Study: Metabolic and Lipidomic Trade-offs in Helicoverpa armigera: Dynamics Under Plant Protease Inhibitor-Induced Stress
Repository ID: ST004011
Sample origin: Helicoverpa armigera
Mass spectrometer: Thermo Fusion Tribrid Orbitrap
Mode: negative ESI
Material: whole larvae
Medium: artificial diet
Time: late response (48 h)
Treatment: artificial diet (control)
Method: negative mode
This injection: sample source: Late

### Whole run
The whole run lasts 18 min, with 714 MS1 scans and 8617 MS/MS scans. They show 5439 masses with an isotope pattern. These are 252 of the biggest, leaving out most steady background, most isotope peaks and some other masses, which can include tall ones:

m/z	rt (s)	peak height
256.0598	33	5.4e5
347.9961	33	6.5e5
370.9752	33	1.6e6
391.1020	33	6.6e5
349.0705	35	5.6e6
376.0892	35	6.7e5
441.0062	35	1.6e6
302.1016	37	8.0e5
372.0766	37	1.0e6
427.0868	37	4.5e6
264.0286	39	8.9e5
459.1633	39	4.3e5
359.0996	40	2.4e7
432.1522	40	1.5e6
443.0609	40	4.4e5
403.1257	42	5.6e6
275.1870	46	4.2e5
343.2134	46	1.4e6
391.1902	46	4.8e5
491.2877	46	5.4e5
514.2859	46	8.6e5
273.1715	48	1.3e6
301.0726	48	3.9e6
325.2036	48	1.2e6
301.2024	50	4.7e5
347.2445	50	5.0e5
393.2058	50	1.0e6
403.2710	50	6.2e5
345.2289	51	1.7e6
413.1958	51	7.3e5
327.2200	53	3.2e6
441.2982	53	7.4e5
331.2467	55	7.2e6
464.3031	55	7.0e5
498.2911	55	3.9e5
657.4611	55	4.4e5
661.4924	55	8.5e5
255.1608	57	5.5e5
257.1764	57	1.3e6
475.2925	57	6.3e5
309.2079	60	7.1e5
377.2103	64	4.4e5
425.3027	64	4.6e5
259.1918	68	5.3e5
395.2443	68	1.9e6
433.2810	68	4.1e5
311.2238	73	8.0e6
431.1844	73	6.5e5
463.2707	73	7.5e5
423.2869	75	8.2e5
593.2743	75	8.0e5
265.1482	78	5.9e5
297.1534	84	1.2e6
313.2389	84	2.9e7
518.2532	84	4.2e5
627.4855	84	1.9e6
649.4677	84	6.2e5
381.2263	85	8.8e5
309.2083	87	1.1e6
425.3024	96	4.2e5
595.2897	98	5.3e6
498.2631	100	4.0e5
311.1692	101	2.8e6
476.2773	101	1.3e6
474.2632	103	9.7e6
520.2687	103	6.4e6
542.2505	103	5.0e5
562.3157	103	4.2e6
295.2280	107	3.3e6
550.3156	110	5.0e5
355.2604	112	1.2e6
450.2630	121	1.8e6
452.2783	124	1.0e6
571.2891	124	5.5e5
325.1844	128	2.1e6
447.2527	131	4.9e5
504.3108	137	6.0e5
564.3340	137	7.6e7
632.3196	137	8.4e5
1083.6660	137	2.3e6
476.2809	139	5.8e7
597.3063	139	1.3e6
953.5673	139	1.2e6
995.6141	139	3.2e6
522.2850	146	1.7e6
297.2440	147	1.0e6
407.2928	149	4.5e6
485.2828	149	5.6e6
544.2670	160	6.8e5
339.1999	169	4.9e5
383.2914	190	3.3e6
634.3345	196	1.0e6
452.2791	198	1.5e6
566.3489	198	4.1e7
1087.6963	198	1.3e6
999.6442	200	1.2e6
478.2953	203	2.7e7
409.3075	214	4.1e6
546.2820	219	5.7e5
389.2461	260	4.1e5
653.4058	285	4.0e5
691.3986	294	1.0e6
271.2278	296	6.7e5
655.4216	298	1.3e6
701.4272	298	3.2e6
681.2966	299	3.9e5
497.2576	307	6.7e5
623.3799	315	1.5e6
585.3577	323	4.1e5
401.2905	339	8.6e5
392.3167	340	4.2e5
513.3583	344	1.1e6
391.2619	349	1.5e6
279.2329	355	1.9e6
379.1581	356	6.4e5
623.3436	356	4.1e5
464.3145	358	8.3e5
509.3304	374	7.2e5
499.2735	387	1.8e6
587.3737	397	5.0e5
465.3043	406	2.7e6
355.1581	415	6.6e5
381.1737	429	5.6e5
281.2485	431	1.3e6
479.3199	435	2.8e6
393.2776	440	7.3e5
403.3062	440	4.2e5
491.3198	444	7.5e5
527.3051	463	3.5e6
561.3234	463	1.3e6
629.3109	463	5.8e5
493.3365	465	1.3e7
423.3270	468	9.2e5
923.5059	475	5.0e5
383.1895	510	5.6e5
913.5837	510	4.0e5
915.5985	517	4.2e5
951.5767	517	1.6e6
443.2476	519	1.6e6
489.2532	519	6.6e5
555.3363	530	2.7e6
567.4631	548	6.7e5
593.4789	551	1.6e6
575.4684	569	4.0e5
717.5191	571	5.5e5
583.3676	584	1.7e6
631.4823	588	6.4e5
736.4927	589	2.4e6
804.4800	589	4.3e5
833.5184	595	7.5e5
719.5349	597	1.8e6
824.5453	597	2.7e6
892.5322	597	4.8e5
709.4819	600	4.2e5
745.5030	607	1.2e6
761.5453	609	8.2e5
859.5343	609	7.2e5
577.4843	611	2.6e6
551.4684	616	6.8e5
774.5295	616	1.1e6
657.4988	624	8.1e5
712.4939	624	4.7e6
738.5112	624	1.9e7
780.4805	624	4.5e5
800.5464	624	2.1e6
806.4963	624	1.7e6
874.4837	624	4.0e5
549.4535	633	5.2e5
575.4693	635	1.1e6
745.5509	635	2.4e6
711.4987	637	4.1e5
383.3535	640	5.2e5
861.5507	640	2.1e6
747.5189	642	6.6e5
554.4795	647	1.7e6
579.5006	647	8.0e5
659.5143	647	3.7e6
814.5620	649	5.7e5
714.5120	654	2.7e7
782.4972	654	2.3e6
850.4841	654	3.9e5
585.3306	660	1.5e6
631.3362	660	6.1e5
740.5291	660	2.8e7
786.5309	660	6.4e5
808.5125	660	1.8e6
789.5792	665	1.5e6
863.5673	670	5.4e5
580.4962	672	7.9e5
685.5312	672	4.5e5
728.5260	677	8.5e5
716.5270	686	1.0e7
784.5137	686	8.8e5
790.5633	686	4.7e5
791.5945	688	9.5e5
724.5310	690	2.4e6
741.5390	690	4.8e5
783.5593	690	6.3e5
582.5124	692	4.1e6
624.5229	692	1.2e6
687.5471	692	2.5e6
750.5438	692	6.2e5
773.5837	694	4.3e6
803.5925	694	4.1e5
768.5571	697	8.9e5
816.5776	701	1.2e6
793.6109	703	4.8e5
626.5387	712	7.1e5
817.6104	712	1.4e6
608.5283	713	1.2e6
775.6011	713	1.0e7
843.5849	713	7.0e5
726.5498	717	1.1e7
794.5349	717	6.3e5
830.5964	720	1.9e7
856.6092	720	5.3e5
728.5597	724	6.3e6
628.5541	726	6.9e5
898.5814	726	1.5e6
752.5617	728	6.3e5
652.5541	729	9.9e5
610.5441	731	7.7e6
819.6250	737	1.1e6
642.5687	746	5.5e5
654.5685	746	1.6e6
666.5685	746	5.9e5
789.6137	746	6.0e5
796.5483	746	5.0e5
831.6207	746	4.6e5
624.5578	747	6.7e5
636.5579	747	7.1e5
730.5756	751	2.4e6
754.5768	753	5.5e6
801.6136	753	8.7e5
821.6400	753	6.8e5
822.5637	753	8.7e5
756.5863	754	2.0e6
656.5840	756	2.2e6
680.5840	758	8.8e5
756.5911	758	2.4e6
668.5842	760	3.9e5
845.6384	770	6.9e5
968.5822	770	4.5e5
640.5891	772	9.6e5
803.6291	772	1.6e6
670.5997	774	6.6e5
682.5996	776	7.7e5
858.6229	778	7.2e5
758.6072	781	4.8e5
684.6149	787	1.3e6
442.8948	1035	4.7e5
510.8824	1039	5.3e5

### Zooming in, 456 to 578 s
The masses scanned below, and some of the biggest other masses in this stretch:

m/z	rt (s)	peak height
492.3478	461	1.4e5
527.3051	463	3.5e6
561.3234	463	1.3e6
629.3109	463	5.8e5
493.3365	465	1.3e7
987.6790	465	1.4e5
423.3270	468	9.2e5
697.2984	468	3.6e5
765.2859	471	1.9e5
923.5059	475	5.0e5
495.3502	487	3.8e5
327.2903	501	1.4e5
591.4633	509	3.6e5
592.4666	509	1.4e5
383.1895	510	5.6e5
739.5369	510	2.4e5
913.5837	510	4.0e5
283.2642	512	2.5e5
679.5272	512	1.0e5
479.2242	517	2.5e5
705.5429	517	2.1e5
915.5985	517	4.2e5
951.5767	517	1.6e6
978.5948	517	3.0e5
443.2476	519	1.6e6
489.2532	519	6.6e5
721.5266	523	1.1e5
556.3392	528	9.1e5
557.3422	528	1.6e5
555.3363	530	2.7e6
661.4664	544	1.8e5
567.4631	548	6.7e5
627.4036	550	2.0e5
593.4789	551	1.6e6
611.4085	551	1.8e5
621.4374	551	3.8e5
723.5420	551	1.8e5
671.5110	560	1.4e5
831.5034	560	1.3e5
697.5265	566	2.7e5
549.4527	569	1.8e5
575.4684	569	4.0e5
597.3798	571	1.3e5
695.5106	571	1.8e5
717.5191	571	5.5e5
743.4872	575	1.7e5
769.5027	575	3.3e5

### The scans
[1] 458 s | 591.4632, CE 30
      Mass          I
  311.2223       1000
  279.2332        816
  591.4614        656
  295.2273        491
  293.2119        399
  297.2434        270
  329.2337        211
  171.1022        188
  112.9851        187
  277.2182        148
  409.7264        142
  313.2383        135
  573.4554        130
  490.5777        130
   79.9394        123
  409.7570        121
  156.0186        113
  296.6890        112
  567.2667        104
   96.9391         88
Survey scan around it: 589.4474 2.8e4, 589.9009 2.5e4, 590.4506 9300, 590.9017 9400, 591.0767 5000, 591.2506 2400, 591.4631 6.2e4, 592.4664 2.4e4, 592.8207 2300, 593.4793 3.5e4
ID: The ion is C36H63O6-.
Assigned peaks:
- m/z 171.1022 C9H15O3-
- m/z 277.2182 C18H29O2-
- m/z 279.2332 C18H31O2-
- m/z 293.2119 C18H29O3-
- m/z 295.2273 C18H31O3-
- m/z 297.2434 C18H33O3-
- m/z 311.2223 C18H31O4-
- m/z 313.2383 C18H33O4-
- m/z 329.2337 C18H33O5-
- m/z 573.4554 C36H61O5- (loss of H2O)
- m/z 591.4614 precursor

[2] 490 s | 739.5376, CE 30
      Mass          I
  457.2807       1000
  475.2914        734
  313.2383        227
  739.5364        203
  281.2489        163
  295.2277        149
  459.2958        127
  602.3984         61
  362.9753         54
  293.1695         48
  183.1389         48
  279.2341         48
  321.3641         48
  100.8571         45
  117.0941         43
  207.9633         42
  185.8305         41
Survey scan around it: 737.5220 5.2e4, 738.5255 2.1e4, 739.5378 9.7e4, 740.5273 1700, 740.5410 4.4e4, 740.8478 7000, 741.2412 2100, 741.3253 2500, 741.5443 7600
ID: C42H75O10-; most likely C42H76O10 as [M-H]-. No structure assigned.
Assigned peaks:
- m/z 183.1389 C11H19O2-
- m/z 279.2341 C18H31O2-
- m/z 281.2489 C18H33O2-
- m/z 295.2277 C18H31O3-
- m/z 313.2383 C18H33O4-
- m/z 457.2807 C24H41O8-
- m/z 459.2958 C24H43O8-
- m/z 475.2914 C24H43O9-
- m/z 739.5364 precursor

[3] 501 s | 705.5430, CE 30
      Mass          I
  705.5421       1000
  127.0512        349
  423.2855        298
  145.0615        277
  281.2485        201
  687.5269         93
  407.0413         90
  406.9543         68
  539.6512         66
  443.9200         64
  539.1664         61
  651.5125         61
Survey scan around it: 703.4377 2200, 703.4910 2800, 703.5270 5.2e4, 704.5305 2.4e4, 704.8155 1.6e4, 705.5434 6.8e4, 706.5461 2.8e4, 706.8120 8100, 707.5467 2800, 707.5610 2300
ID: Best ion formula, uncertain: C41H73N2O7-.
Assigned peaks:
- m/z 127.0512 C5H7N2O2-
- m/z 145.0615 C5H9N2O3-
- m/z 281.2485 C18H33O2-
- m/z 423.2855 C23H39N2O5-
- m/z 651.5125 C41H67N2O4- (loss of 3 H2O)
- m/z 705.5421 precursor

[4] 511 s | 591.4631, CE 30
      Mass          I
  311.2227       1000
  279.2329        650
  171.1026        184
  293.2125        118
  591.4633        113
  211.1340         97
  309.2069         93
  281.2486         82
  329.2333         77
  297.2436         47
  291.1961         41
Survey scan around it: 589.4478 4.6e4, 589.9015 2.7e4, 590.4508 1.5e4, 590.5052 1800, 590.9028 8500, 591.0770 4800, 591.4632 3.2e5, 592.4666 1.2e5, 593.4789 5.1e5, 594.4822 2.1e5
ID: The ion is C36H63O6-.
Assigned peaks:
- m/z 171.1026 C9H15O3-
- m/z 211.1340 C12H19O3-
- m/z 279.2329 C18H31O2-
- m/z 281.2486 C18H33O2-
- m/z 291.1961 C18H27O3-
- m/z 293.2125 C18H29O3-
- m/z 297.2436 C18H33O3-
- m/z 309.2069 C18H29O4-
- m/z 311.2227 C18H31O4-
- m/z 329.2333 C18H33O5-
- m/z 591.4633 precursor

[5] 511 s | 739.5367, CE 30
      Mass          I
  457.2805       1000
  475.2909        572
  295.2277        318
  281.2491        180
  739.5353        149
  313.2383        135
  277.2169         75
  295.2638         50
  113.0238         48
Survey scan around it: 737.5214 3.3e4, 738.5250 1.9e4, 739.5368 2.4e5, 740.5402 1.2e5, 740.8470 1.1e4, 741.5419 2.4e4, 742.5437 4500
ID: C42H75O10-; most likely C42H76O10 as [M-H]-. No structure assigned.
Assigned peaks:
- m/z 113.0238 C5H5O3-
- m/z 277.2169 C18H29O2-
- m/z 281.2491 C18H33O2-
- m/z 295.2277 C18H31O3-
- m/z 295.2638 C19H35O2-
- m/z 313.2383 C18H33O4-
- m/z 457.2805 C24H41O8-
- m/z 475.2909 C24H43O9-
- m/z 739.5353 precursor

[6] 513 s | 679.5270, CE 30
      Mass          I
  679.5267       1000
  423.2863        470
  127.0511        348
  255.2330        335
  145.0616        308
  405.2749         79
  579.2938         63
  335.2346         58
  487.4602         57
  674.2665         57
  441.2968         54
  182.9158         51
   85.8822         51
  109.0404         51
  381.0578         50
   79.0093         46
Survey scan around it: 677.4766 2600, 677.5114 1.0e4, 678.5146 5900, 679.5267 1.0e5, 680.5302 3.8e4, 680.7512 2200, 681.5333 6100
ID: The ion is C39H71N2O7-.
Assigned peaks:
- m/z 109.0404 C5H5N2O-
- m/z 127.0511 C5H7N2O2-
- m/z 145.0616 C5H9N2O3-
- m/z 255.2330 C16H31O2-
- m/z 335.2346 C19H31N2O3-
- m/z 405.2749 C23H37N2O4-
- m/z 423.2863 C23H39N2O5-
- m/z 441.2968 C23H41N2O6-
- m/z 679.5267 precursor

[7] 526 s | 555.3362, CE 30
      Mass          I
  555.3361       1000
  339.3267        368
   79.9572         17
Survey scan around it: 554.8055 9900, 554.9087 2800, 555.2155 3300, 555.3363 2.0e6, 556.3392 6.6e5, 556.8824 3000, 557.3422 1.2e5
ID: C30H51O7S-; most likely C30H52O7S as [M-H]-. No structure assigned.
Assigned peaks:
- m/z 339.3267 C22H43O2-
- m/z 555.3361 precursor

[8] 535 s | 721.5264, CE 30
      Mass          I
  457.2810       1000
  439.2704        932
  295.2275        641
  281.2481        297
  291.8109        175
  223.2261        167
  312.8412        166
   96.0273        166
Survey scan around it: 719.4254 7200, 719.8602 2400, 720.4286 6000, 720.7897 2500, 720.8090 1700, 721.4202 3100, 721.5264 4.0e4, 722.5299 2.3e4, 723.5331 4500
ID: The ion is C42H73O9-.
Assigned peaks:
- m/z 281.2481 C18H33O2-
- m/z 295.2275 C18H31O3-
- m/z 439.2704 C24H39O7-
- m/z 457.2810 C24H41O8-

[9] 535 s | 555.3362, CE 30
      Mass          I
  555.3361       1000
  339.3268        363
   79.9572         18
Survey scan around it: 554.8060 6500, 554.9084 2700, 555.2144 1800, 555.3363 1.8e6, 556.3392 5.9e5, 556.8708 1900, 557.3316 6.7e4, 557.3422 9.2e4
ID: C30H51O7S-; most likely C30H52O7S as [M-H]-. No structure assigned.
Assigned peaks:
- m/z 339.3268 C22H43O2-
- m/z 555.3361 precursor

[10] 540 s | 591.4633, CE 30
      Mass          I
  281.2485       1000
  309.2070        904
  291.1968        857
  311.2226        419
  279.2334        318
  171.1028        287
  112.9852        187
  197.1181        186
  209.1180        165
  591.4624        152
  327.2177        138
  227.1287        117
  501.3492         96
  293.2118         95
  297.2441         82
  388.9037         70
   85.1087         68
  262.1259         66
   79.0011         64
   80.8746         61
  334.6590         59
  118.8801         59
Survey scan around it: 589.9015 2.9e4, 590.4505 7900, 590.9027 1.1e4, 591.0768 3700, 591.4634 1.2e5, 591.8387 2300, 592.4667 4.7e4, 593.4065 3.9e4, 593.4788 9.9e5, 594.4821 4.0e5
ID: The ion is C36H63O6-.
Assigned peaks:
- m/z 171.1028 C9H15O3-
- m/z 197.1181 C11H17O3-
- m/z 209.1180 C12H17O3-
- m/z 227.1287 C12H19O4-
- m/z 279.2334 C18H31O2-
- m/z 281.2485 C18H33O2-
- m/z 291.1968 C18H27O3-
- m/z 293.2118 C18H29O3-
- m/z 297.2441 C18H33O3-
- m/z 309.2070 C18H29O4-
- m/z 311.2226 C18H31O4-
- m/z 327.2177 C18H31O5-
- m/z 591.4624 precursor

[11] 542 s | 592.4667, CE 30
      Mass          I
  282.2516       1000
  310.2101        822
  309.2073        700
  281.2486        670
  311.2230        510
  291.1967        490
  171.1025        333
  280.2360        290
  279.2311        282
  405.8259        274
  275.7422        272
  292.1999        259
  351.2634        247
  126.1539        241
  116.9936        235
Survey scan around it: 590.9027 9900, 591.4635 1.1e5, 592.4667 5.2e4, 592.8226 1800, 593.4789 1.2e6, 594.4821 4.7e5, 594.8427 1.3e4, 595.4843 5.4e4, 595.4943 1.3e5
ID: The ion is C36H63O6-. The selected precursor is its M+1 isotope peak.

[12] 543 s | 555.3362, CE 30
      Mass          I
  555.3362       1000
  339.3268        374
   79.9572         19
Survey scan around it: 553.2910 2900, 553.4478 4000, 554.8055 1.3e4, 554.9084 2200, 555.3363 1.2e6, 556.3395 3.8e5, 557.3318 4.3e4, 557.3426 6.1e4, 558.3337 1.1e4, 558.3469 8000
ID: C30H51O7S-; most likely C30H52O7S as [M-H]-. No structure assigned.
Assigned peaks:
- m/z 339.3268 C22H43O2-
- m/z 555.3362 precursor

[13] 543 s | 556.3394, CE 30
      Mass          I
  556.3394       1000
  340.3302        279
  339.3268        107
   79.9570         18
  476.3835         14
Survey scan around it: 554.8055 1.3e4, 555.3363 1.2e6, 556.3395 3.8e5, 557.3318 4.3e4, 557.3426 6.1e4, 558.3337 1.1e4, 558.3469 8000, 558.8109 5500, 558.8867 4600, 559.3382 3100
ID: The ion is C30H51O7S-. The selected precursor is its M+1 isotope peak.

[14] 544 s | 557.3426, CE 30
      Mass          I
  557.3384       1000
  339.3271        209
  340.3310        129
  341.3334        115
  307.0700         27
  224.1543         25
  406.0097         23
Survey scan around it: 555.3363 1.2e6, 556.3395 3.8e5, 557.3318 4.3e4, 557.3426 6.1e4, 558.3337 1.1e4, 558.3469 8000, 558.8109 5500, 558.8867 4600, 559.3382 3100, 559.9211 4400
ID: Best ion formula, uncertain: C30H51O7S-. The selected precursor is its M+2 isotope peak.

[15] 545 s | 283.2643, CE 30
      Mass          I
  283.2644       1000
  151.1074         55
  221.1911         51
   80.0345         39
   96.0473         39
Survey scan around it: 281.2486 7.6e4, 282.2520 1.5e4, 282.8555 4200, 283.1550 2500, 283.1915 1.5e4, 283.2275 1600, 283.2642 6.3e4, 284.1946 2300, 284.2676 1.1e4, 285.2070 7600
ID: The ion is C18H35O2-.

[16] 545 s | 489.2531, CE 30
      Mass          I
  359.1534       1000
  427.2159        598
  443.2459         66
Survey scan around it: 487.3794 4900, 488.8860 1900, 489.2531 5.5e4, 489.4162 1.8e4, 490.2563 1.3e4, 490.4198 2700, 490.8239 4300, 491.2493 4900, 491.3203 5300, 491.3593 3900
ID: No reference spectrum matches. Formula: undetermined.

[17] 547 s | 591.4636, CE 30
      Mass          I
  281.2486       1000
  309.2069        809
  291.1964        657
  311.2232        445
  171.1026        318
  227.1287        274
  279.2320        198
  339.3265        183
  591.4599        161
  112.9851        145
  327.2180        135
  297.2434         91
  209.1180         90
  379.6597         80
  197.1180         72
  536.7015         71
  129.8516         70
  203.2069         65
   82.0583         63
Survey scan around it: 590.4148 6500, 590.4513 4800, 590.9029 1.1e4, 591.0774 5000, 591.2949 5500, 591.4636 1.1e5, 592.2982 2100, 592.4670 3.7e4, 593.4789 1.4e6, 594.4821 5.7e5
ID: The ion is C36H63O6-. Likely class: Fatty Acyls.
Assigned peaks:
- m/z 171.1026 C9H15O3-
- m/z 197.1180 C11H17O3-
- m/z 209.1180 C12H17O3-
- m/z 227.1287 C12H19O4-
- m/z 279.2320 C18H31O2-
- m/z 281.2486 C18H33O2-
- m/z 291.1964 C18H27O3-
- m/z 297.2434 C18H33O3-
- m/z 309.2069 C18H29O4-
- m/z 311.2232 C18H31O4-
- m/z 327.2180 C18H31O5-
- m/z 339.3265 C22H43O2-
- m/z 591.4599 precursor

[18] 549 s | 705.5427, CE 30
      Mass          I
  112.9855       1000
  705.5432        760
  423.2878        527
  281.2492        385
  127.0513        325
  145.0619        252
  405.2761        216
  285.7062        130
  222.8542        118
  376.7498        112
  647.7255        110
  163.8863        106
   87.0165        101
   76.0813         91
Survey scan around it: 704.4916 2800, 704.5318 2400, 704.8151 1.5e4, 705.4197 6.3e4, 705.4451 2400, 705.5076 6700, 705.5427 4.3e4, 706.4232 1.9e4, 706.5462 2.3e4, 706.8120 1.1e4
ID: Best ion formula, uncertain: C41H73N2O7-. This scan alone may not settle the call. The spectrum may be mixed.
Assigned peaks:
- m/z 127.0513 C5H7N2O2-
- m/z 145.0619 C5H9N2O3-
- m/z 281.2492 C18H33O2-
- m/z 405.2761 C23H37N2O4-
- m/z 423.2878 C23H39N2O5-
- m/z 705.5432 precursor

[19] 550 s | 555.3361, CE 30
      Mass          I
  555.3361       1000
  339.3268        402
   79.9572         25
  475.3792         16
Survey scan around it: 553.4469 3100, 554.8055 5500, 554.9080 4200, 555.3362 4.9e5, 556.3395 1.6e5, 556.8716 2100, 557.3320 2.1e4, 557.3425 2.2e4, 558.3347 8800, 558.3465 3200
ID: C30H51O7S-; most likely C30H52O7S as [M-H]-. No structure assigned.
Assigned peaks:
- m/z 339.3268 C22H43O2-
- m/z 475.3792 C30H51O4- (loss of SO3)
- m/z 555.3361 precursor

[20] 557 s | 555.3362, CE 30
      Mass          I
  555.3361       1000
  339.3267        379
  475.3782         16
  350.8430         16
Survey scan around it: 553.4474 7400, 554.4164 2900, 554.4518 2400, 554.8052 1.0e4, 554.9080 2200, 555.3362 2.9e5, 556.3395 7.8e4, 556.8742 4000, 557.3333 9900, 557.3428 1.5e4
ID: C30H51O7S-; most likely C30H52O7S as [M-H]-. No structure assigned.
Assigned peaks:
- m/z 339.3267 C22H43O2-
- m/z 475.3782 C30H51O4- (loss of SO3)
- m/z 555.3361 precursor

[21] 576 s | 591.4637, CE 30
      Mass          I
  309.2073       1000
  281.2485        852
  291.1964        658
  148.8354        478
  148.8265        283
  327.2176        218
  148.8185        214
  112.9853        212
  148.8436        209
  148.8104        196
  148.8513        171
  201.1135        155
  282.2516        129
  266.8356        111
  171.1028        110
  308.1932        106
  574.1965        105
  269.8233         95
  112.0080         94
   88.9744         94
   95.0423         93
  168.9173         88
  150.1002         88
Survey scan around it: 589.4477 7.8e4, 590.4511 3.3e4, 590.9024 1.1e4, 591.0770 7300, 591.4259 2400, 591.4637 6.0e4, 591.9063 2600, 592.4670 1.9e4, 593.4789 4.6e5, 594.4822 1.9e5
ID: The ion is C36H63O6-. Likely class: Fatty Acyls.
Assigned peaks:
- m/z 171.1028 C9H15O3-
- m/z 201.1135 C10H17O4-
- m/z 281.2485 C18H33O2-
- m/z 291.1964 C18H27O3-
- m/z 309.2073 C18H29O4-
- m/z 327.2176 C18H31O5-

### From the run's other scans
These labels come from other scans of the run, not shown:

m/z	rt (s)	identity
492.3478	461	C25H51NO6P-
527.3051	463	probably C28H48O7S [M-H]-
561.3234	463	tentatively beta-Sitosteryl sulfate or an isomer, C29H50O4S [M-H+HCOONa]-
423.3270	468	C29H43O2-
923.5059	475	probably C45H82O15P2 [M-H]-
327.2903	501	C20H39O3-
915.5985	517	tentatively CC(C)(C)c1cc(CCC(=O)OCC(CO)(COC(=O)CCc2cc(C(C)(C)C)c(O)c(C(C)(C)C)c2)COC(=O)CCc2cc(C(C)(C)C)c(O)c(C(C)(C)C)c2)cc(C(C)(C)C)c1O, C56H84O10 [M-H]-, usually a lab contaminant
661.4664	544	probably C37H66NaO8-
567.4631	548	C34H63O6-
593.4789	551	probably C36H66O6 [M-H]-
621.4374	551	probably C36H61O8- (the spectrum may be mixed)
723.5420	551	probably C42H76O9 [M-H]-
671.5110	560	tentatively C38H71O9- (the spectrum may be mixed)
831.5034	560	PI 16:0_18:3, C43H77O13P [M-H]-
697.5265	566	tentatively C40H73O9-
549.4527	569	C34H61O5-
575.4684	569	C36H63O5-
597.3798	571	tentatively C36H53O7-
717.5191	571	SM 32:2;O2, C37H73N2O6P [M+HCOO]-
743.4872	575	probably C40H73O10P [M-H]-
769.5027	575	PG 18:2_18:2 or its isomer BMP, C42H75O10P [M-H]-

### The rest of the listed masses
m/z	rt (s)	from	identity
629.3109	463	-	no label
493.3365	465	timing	probably [M-H]- of the molecule that gives 561.3234 (tentatively beta-Sitosteryl sulfate or an isomer)
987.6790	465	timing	probably [2M-H]- of the molecule that gives 561.3234 (tentatively beta-Sitosteryl sulfate or an isomer)
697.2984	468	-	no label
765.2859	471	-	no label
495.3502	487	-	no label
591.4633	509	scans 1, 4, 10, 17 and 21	C36H63O6-
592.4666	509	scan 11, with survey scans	probably an isotope peak of 591.4633
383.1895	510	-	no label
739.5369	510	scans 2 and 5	probably C42H76O10 [M-H]-
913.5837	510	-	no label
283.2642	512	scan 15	probably C18H35O2-
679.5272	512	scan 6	C39H71N2O7-
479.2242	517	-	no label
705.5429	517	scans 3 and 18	tentatively C41H73N2O7-
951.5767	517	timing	probably [M+Cl]- of the molecule that gives 915.5985 (C56H84O10), usually a lab contaminant
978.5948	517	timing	probably [M+NO3]- of the molecule that gives 915.5985 (C56H84O10), usually a lab contaminant
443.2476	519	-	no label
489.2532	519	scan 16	no label
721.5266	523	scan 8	C42H73O9-
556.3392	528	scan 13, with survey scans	probably an isotope peak of 555.3363
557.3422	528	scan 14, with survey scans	probably an isotope peak of 555.3363
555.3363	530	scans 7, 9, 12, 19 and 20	probably C30H52O7S [M-H]-
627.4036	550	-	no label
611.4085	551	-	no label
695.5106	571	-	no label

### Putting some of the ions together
- At 463 s, 3 masses probably come from one molecule, tentatively beta-Sitosteryl sulfate or an isomer (C29H50O4S): 561.3234 [M-H+HCOONa]-, 493.3365 [M-H]- and 987.6790 [2M-H]-.
- At 517 s, 3 masses probably come from one molecule, tentatively CC(C)(C)c1cc(CCC(=O)OCC(CO)(COC(=O)CCc2cc(C(C)(C)C)c(O)c(C(C)(C)C)c2)COC(=O)CCc2cc(C(C)(C)C)c(O)c(C(C)(C)C)c2)cc(C(C)(C)C)c1O (C56H84O10), usually a lab contaminant: 915.5985 [M-H]-, 951.5767 [M+Cl]- and 978.5948 [M+NO3]-.